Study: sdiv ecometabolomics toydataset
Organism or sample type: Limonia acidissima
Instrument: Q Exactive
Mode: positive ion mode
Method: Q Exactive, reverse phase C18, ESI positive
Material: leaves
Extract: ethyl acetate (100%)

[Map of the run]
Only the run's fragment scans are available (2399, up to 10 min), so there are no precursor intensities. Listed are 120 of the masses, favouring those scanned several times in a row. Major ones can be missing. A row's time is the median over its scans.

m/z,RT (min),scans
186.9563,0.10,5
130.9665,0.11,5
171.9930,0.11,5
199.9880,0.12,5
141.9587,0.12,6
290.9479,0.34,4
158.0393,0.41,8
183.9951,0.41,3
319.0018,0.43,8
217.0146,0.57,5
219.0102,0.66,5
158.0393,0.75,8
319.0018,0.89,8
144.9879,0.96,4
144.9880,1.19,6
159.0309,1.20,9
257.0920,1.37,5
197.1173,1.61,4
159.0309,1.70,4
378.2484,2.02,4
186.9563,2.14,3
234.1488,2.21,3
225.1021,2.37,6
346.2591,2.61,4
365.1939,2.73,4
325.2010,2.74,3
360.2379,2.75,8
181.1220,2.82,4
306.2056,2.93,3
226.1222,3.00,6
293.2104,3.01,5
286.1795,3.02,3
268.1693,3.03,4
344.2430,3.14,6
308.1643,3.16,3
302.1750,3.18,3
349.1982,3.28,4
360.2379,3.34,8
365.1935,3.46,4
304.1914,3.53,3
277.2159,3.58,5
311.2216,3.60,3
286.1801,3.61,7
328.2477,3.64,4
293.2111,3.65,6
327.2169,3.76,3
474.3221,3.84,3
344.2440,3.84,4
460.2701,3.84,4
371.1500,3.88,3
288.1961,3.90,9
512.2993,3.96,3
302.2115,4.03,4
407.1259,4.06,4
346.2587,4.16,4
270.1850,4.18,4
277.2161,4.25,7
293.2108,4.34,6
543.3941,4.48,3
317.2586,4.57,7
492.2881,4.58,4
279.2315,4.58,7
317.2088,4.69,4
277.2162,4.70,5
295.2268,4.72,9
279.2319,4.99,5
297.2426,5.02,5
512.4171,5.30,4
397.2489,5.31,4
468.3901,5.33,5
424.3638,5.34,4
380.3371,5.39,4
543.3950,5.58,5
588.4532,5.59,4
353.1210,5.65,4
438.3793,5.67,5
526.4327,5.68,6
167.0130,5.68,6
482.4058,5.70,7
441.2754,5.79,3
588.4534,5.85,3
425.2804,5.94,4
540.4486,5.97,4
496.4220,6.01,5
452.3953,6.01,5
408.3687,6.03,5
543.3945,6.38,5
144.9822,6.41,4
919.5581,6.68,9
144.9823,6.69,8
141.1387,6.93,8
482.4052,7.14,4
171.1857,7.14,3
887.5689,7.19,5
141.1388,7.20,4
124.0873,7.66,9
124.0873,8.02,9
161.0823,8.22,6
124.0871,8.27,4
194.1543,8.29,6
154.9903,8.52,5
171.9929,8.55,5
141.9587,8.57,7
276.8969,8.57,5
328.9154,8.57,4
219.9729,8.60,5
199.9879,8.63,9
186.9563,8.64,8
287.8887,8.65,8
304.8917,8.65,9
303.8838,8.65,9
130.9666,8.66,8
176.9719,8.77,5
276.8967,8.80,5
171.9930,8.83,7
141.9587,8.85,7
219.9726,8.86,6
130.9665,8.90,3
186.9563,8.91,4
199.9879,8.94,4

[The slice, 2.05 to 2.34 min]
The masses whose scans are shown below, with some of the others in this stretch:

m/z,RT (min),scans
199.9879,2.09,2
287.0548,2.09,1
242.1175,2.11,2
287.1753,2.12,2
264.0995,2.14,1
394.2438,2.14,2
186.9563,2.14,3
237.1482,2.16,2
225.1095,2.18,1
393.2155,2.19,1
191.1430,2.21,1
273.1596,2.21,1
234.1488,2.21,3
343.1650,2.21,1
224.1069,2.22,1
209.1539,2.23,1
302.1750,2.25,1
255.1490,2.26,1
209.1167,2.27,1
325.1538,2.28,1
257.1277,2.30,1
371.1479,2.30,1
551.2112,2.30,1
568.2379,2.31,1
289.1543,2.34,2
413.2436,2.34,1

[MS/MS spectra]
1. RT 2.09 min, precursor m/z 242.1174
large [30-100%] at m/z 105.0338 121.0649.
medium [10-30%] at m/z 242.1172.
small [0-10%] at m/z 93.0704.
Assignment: Ion formula C15H16NO2+; adduct and structure open. Likely class: Phenols.
Peak formulas, by exact mass: 93.0704 C7H9+ | 105.0338 C7H5O+ | 121.0649 C8H9O+ | 242.1172 C15H16NO2+ precursor

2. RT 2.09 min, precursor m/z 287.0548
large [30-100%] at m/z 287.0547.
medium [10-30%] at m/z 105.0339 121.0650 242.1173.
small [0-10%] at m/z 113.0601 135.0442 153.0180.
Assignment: Ion formula probably C15H11O6+.

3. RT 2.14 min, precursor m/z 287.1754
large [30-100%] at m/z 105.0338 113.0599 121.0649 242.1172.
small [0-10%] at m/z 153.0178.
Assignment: Ion formula probably C17H23N2O2+.
Peak formulas, by exact mass: 105.0338 C7H5O+ | 113.0599 C6H9O2+ | 121.0649 C8H9O+ | 242.1172 C15H16NO2+

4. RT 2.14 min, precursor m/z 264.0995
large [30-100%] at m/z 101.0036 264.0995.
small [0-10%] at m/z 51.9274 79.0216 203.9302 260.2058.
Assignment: Ion formula C15H15NNaO2+; adduct and structure open. Another ion of the same compound would help confirm this.

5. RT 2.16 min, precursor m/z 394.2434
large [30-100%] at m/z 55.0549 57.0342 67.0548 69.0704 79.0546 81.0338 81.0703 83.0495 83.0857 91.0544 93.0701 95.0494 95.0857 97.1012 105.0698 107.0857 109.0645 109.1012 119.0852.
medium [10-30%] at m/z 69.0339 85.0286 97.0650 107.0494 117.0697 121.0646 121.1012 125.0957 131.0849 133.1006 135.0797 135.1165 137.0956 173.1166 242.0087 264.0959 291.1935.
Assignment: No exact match. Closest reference: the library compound, CC(O)C=CC1C(C)C(OC2OC(CO)C(O)C(O)C2O)C(O)CC1(C)C ([M+NH4]+ 408.2592), shifted by -14.0157 (-CH2). 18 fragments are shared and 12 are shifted. So [M+NH4]+ of C18H32O8. Treat the relationship as a lead only.
Peak formulas, by exact mass: 55.0549 C4H7+ | 57.0342 C3H5O+ | 67.0548 C5H7+ | 69.0339 C4H5O+ | 69.0704 C5H9+ | 79.0546 C6H7+ | 81.0338 C5H5O+ | 81.0703 C6H9+ | 83.0495 C5H7O+ | 83.0857 C6H11+ | 85.0286 C4H5O2+ | 91.0544 C7H7+ | 93.0701 C7H9+ | 95.0494 C6H7O+ | 95.0857 C7H11+ | 97.0650 C6H9O+ | 105.0698 C8H9+ | 107.0857 C8H11+ | 109.0645 C7H9O+ | 109.1012 C8H13+ | 117.0697 C9H9+ | 119.0852 C9H11+ | 121.0646 C8H9O+ | 121.1012 C9H13+ | 125.0957 C8H13O+ | 131.0849 C10H11+ | 133.1006 C10H13+ | 135.0797 C9H11O+ | 135.1165 C10H15+ | 137.0956 C9H13O+

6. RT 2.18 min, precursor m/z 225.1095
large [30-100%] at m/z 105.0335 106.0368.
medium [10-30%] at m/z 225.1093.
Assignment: Ion formula C15H14NO+; adduct and structure open. The selected precursor is its M+1 isotope peak.

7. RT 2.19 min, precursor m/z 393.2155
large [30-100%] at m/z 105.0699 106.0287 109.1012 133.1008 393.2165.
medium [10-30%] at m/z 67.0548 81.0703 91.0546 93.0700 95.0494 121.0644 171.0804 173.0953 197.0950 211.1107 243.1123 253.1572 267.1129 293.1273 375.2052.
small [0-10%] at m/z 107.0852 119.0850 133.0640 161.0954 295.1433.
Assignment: Ion formula probably C24H29N2O3+. The call may need more than this one scan.
Peak formulas, by exact mass: 67.0548 C5H7+ | 81.0703 C6H9+ | 91.0546 C7H7+ | 93.0700 C7H9+ | 95.0494 C6H7O+ | 105.0699 C8H9+ | 106.0287 C6H4NO+ | 107.0852 C8H11+ | 109.1012 C8H13+ | 119.0850 C9H11+ | 121.0644 C8H9O+ | 133.1008 C10H13+ | 161.0954 C11H13O+ | 171.0804 C12H11O+ | 243.1123 C14H15N2O2+ | 267.1129 C16H15N2O2+ | 293.1273 C18H17N2O2+ | 295.1433 C18H19N2O2+ | 375.2052 C24H27N2O2+ | 393.2165 C24H29N2O3+ precursor
Possible structures for C24H28N2O3 [M+H]+ (probability): Alternarizine A, CC(C)=CCOc1ccc(CC2NC(=O)C(Cc3ccccc3)N(C)C2=O)cc1: 0.32 | not listed: 0.68

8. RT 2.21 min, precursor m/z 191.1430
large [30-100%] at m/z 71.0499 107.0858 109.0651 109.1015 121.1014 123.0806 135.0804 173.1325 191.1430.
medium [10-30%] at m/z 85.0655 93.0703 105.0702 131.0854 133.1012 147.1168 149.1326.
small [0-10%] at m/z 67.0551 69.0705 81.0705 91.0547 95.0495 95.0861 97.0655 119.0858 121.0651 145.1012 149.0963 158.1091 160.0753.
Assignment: Ion formula C13H19O+; adduct and structure open.
Peak formulas, by exact mass: 67.0551 C5H7+ | 69.0705 C5H9+ | 71.0499 C4H7O+ | 81.0705 C6H9+ | 85.0655 C5H9O+ | 91.0547 C7H7+ | 93.0703 C7H9+ | 95.0495 C6H7O+ | 95.0861 C7H11+ | 97.0655 C6H9O+ | 105.0702 C8H9+ | 107.0858 C8H11+ | 109.0651 C7H9O+ | 109.1015 C8H13+ | 119.0858 C9H11+ | 121.0651 C8H9O+ | 121.1014 C9H13+ | 123.0806 C8H11O+ | 131.0854 C10H11+ | 133.1012 C10H13+ | 135.0804 C9H11O+ | 145.1012 C11H13+ | 147.1168 C11H15+ | 149.0963 C10H13O+ | 149.1326 C11H17+ | 173.1325 C13H17+ | 191.1430 C13H19O+ precursor

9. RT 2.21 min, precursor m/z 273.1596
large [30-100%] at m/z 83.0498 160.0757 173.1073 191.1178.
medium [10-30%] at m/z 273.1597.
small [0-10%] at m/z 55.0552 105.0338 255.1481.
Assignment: Likely formula C16H20N2O2 ([M+H]+, ion C16H21N2O2+). Likely class: Indoles and derivatives.
Peak formulas, by exact mass: 55.0552 C4H7+ | 83.0498 C5H7O+ | 105.0338 C7H5O+ | 160.0757 C10H10NO+ | 173.1073 C11H13N2+ | 191.1178 C11H15N2O+ | 273.1597 C16H21N2O2+ precursor
Possible structures for C16H20N2O2 [M+H]+ (probability): CC(C)=CC(=O)N(C)CCc1c[nH]c2ccc(O)cc12 (in silico): 0.21 | not listed: 0.79

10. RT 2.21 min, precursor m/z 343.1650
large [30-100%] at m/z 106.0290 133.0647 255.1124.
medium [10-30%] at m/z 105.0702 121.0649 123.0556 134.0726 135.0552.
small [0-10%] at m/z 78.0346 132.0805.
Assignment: Likely formula C19H22N2O4 ([M+H]+, ion C19H23N2O4+).
Peak formulas, by exact mass: 78.0346 C5H4N+ | 105.0702 C8H9+ | 106.0290 C6H4NO+ | 121.0649 C8H9O+ | 123.0556 C6H7N2O+ | 132.0805 C9H10N+ | 133.0647 C9H9O+ | 134.0726 C9H10O+• | 135.0552 C7H7N2O+ | 255.1124 C15H15N2O2+
Possible structures for C19H22N2O4 [M+H]+ (probability): O=C(NCC1(COc2ccccc2)CC(O)C(O)C1)c1cccnc1: 0.18 | not listed: 0.82

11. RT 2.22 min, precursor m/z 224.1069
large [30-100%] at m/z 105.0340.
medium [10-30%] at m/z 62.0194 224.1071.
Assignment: Ion formula C15H14NO+; adduct and structure open.
Peak formulas, by exact mass: 105.0340 C7H5O+ | 224.1071 C15H14NO+ precursor

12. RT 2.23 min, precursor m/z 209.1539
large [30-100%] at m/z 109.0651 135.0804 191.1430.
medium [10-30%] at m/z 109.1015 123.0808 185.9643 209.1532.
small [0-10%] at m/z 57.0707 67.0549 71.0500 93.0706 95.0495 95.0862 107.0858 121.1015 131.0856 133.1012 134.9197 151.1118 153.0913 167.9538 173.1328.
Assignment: Ion formula C13H21O2+; adduct and structure open.
Peak formulas, by exact mass: 57.0707 C4H9+ | 67.0549 C5H7+ | 71.0500 C4H7O+ | 93.0706 C7H9+ | 95.0495 C6H7O+ | 95.0862 C7H11+ | 107.0858 C8H11+ | 109.0651 C7H9O+ | 109.1015 C8H13+ | 121.1015 C9H13+ | 123.0808 C8H11O+ | 131.0856 C10H11+ | 133.1012 C10H13+ | 135.0804 C9H11O+ | 151.1118 C10H15O+ | 153.0913 C9H13O2+ | 173.1328 C13H17+ | 191.1430 C13H19O+ | 209.1532 C13H21O2+ precursor

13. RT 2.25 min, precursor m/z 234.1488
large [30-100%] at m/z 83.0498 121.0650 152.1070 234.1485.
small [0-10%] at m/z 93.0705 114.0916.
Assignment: Ion formula C14H20NO2+; adduct and structure open. Likely class: Phenols.
Peak formulas, by exact mass: 83.0498 C5H7O+ | 93.0705 C7H9+ | 114.0916 C6H12NO+ | 121.0650 C8H9O+ | 152.1070 C9H14NO+ | 234.1485 C14H20NO2+ precursor

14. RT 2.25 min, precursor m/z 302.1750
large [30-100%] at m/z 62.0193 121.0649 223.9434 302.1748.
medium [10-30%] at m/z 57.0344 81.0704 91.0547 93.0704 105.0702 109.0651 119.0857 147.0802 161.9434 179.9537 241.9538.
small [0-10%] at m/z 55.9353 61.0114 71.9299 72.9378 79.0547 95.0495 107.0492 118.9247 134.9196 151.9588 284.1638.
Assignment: Ion formula C18H24NO3+; adduct and structure open.
Peak formulas, by exact mass: 57.0344 C3H5O+ | 79.0547 C6H7+ | 81.0704 C6H9+ | 91.0547 C7H7+ | 93.0704 C7H9+ | 95.0495 C6H7O+ | 105.0702 C8H9+ | 107.0492 C7H7O+ | 109.0651 C7H9O+ | 119.0857 C9H11+ | 121.0649 C8H9O+ | 147.0802 C10H11O+ | 284.1638 C18H22NO2+ | 302.1748 C18H24NO3+ precursor

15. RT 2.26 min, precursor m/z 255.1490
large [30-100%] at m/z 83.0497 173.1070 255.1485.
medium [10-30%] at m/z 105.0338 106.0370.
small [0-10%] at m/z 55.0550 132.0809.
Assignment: Comes out with scan 9, and the two masses fit one molecule, C16H20N2O2, as [M+H]+ there and [M+H-H2O]+ here. That would make the ion C16H19N2O+.
Peak formulas, by exact mass: 55.0550 C4H7+ | 83.0497 C5H7O+ | 105.0338 C7H5O+ | 132.0809 C9H10N+ | 173.1070 C11H13N2+ | 255.1485 C16H19N2O+ precursor
Possible structures for C16H18N2O [M+H]+ (probability): CC(C)=CC(=O)N(C)C=Cc1c[nH]c2ccccc12 (in silico): 0.12 | not listed: 0.88

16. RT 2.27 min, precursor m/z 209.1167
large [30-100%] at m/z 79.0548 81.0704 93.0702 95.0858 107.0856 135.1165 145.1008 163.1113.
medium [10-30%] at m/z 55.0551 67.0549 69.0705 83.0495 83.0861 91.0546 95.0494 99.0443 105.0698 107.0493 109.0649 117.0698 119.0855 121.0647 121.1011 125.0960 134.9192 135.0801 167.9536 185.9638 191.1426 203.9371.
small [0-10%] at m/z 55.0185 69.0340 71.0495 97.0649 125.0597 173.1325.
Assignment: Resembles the [M+H]+ spectrum of Dihydroactinidiolide (CC1(C)CCCC2(C)OC(=O)C=C12, m/z 181.1223); the precursor differs by +CO. 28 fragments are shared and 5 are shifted. Ion C12H17O3+, neutral C12H16O3. Treat the relationship as a lead only.
Peak formulas, by exact mass: 55.0185 C3H3O+ | 55.0551 C4H7+ | 67.0549 C5H7+ | 69.0340 C4H5O+ | 69.0705 C5H9+ | 71.0495 C4H7O+ | 79.0548 C6H7+ | 81.0704 C6H9+ | 83.0495 C5H7O+ | 91.0546 C7H7+ | 93.0702 C7H9+ | 95.0494 C6H7O+ | 95.0858 C7H11+ | 97.0649 C6H9O+ | 105.0698 C8H9+ | 107.0493 C7H7O+ | 107.0856 C8H11+ | 109.0649 C7H9O+ | 117.0698 C9H9+ | 119.0855 C9H11+ | 121.0647 C8H9O+ | 121.1011 C9H13+ | 125.0597 C7H9O2+ | 135.0801 C9H11O+ | 135.1165 C10H15+ | 145.1008 C11H13+ | 163.1113 C11H15O+

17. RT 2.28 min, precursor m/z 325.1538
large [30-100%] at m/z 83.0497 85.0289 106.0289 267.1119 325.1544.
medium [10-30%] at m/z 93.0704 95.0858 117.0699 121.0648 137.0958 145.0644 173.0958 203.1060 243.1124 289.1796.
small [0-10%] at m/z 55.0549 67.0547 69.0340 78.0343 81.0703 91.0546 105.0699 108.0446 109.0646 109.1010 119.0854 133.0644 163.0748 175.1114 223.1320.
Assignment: Ion formula probably C19H21N2O3+. Another ion of the same compound would help confirm this.
Peak formulas, by exact mass: 55.0549 C4H7+ | 67.0547 C5H7+ | 69.0340 C4H5O+ | 78.0343 C5H4N+ | 81.0703 C6H9+ | 83.0497 C5H7O+ | 85.0289 C4H5O2+ | 91.0546 C7H7+ | 93.0704 C7H9+ | 95.0858 C7H11+ | 105.0699 C8H9+ | 106.0289 C6H4NO+ | 108.0446 C6H6NO+ | 109.0646 C7H9O+ | 109.1010 C8H13+ | 117.0699 C9H9+ | 119.0854 C9H11+ | 121.0648 C8H9O+ | 133.0644 C9H9O+ | 137.0958 C9H13O+ | 145.0644 C10H9O+ | 163.0748 C10H11O2+ | 173.0958 C12H13O+ | 175.1114 C12H15O+ | 203.1060 C13H15O2+ | 243.1124 C14H15N2O2+ | 267.1119 C16H15N2O2+ | 325.1544 C19H21N2O3+ precursor

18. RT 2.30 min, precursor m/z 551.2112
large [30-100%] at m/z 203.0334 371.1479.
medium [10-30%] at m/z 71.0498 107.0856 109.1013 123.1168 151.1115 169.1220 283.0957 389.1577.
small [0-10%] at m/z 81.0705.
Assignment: Ion formula probably C27H35O12+.
Peak formulas, by exact mass: 71.0498 C4H7O+ | 81.0705 C6H9+ | 107.0856 C8H11+ | 109.1013 C8H13+ | 123.1168 C9H15+ | 151.1115 C10H15O+ | 169.1220 C10H17O2+ | 203.0334 C11H7O4+ | 283.0957 C17H15O4+ | 371.1479 C21H23O6+

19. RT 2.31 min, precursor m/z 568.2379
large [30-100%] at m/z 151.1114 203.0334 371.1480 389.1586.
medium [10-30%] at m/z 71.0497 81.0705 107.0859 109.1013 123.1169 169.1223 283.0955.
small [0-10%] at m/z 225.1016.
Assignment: Likely formula C27H34O12 ([M+NH4]+, ion C27H38NO12+).
Peak formulas, by exact mass: 71.0497 C4H7O+ | 81.0705 C6H9+ | 107.0859 C8H11+ | 109.1013 C8H13+ | 123.1169 C9H15+ | 151.1114 C10H15O+ | 169.1223 C10H17O2+ | 203.0334 C11H7O4+ | 283.0955 C17H15O4+ | 371.1480 C21H23O6+ | 389.1586 C21H25O7+

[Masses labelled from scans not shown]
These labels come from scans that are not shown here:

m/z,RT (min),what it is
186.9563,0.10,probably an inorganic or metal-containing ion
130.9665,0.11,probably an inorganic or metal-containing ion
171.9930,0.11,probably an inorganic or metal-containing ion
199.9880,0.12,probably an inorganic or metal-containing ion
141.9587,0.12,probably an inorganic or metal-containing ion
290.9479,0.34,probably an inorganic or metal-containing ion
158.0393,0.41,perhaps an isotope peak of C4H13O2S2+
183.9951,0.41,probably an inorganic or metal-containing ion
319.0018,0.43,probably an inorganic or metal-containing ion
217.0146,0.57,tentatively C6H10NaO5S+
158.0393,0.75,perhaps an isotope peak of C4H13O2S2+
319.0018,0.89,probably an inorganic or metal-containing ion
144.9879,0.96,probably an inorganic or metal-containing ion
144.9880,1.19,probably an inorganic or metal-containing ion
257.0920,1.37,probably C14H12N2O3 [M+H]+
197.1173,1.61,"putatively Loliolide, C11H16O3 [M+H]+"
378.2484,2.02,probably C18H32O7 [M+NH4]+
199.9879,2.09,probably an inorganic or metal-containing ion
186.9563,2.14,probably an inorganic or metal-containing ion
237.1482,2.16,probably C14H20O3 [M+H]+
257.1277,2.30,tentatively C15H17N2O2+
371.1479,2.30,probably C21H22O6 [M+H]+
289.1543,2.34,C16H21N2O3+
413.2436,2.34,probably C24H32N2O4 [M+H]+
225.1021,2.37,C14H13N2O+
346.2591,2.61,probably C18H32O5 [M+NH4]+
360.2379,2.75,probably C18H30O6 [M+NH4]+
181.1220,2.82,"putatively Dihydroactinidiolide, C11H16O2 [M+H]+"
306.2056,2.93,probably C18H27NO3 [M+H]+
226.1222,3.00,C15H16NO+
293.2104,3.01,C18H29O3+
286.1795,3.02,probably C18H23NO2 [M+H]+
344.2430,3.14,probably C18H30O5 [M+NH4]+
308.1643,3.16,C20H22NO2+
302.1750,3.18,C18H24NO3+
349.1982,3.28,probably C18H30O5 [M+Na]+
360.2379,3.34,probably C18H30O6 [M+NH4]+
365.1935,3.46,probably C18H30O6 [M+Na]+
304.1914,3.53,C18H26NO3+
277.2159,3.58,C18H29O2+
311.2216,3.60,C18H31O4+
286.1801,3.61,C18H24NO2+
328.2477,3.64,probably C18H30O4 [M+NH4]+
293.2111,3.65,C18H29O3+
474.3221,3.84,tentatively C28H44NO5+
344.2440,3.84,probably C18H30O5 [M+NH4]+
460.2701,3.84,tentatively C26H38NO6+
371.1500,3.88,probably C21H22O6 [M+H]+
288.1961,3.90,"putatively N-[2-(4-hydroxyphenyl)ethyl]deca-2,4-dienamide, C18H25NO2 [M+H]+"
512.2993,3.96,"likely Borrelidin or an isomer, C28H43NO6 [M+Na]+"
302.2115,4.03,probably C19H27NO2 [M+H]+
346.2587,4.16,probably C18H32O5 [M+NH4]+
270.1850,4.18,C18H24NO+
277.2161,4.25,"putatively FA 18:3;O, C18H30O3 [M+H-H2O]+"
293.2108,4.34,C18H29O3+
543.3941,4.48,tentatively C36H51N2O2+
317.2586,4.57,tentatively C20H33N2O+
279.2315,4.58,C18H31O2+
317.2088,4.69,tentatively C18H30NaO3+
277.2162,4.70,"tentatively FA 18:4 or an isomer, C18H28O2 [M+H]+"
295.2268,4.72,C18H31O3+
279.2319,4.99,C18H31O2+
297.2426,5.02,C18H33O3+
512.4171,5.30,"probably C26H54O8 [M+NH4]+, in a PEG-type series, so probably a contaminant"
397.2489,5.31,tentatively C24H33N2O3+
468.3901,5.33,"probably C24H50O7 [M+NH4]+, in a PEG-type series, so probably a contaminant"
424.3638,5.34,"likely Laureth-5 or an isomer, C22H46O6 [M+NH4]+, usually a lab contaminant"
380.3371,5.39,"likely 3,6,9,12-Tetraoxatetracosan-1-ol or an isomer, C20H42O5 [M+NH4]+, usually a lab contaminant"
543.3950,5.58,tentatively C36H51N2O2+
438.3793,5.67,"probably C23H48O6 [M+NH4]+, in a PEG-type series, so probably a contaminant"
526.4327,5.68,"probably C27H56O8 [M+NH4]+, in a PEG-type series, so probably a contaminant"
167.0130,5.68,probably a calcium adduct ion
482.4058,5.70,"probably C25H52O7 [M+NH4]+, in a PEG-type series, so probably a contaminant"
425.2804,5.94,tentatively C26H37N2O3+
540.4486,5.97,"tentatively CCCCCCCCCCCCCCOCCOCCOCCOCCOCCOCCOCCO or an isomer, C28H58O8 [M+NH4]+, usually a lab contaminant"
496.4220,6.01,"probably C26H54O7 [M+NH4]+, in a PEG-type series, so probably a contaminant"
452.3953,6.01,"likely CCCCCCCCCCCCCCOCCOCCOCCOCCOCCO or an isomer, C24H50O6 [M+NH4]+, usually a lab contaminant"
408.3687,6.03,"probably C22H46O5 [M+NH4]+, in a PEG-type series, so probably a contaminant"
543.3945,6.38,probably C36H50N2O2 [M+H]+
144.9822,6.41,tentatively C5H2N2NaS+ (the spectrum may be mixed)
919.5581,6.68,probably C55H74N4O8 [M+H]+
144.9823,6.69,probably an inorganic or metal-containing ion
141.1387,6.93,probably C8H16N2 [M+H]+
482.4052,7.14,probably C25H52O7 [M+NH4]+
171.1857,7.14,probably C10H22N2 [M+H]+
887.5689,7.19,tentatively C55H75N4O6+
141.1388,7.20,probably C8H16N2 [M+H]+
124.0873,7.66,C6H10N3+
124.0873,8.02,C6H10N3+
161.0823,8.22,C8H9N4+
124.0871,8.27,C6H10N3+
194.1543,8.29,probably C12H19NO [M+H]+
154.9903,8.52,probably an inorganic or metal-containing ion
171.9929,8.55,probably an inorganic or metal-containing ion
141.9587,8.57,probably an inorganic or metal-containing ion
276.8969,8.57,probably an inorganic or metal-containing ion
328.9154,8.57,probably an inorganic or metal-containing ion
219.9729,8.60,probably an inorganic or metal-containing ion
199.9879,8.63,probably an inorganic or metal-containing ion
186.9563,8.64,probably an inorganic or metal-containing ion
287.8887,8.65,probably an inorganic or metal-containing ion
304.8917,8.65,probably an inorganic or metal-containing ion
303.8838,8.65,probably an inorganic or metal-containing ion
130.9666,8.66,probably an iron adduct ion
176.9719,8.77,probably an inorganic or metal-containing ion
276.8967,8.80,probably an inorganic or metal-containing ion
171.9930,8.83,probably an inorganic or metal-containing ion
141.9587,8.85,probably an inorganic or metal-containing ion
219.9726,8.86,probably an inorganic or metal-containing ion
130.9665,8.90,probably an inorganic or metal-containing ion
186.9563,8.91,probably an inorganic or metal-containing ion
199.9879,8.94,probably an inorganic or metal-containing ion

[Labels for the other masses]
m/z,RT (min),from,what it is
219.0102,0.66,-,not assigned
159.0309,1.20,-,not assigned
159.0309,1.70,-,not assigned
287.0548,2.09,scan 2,tentatively C15H11O6+
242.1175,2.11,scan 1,C15H16NO2+
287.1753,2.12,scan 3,tentatively C17H23N2O2+
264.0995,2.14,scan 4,probably C15H15NNaO2+
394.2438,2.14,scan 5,probably C18H32O8 [M+NH4]+
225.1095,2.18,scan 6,perhaps an isotope peak of C15H14NO+
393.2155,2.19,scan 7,tentatively C24H29N2O3+
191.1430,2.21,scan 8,C13H19O+
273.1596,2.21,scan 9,probably C16H20N2O2 [M+H]+
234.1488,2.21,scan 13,C14H20NO2+
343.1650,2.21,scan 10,probably C19H22N2O4 [M+H]+
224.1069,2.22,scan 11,C15H14NO+
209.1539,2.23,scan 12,C13H21O2+
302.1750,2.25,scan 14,C18H24NO3+
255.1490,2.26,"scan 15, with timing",probably [M+H-H2O]+ of the molecule that gives 273.1596 (C16H20N2O2)
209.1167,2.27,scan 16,probably C12H16O3 [M+H]+
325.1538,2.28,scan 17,tentatively C19H21N2O3+
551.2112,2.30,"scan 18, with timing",probably [M+H]+ of the molecule that gives 568.2379 (C27H34O12)
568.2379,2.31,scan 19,probably C27H34O12 [M+NH4]+
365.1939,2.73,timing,probably [M+Na]+ of the molecule that gives 360.2379 (C18H30O6)
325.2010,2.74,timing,probably [M+H-H2O]+ of the molecule that gives 360.2379 (C18H30O6)
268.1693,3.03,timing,probably [M+H-H2O]+ of the molecule that gives 286.1795 (C18H23NO2)
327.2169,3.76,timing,probably [M+H]+ of the molecule that gives 344.2440 (C18H30O5)
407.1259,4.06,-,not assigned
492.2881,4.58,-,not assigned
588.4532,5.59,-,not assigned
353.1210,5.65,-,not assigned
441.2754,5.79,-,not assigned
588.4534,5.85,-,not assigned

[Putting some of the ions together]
- At 2.21 min, 2 masses probably come from one molecule, C16H20N2O2: 273.1596 [M+H]+ and 255.1490 [M+H-H2O]+.
- At 2.31 min, 2 masses probably come from one molecule, C27H34O12: 568.2379 [M+NH4]+ and 551.2112 [M+H]+.
- At 2.75 min, 3 masses probably come from one molecule, C18H30O6: 360.2379 [M+NH4]+, 365.1939 [M+Na]+ and 325.2010 [M+H-H2O]+.
- At 3.02 min, 2 masses probably come from one molecule, C18H23NO2: 286.1795 [M+H]+ and 268.1693 [M+H-H2O]+.
- At 3.84 min, 2 masses probably come from one molecule, C18H30O5: 344.2440 [M+NH4]+ and 327.2169 [M+H]+.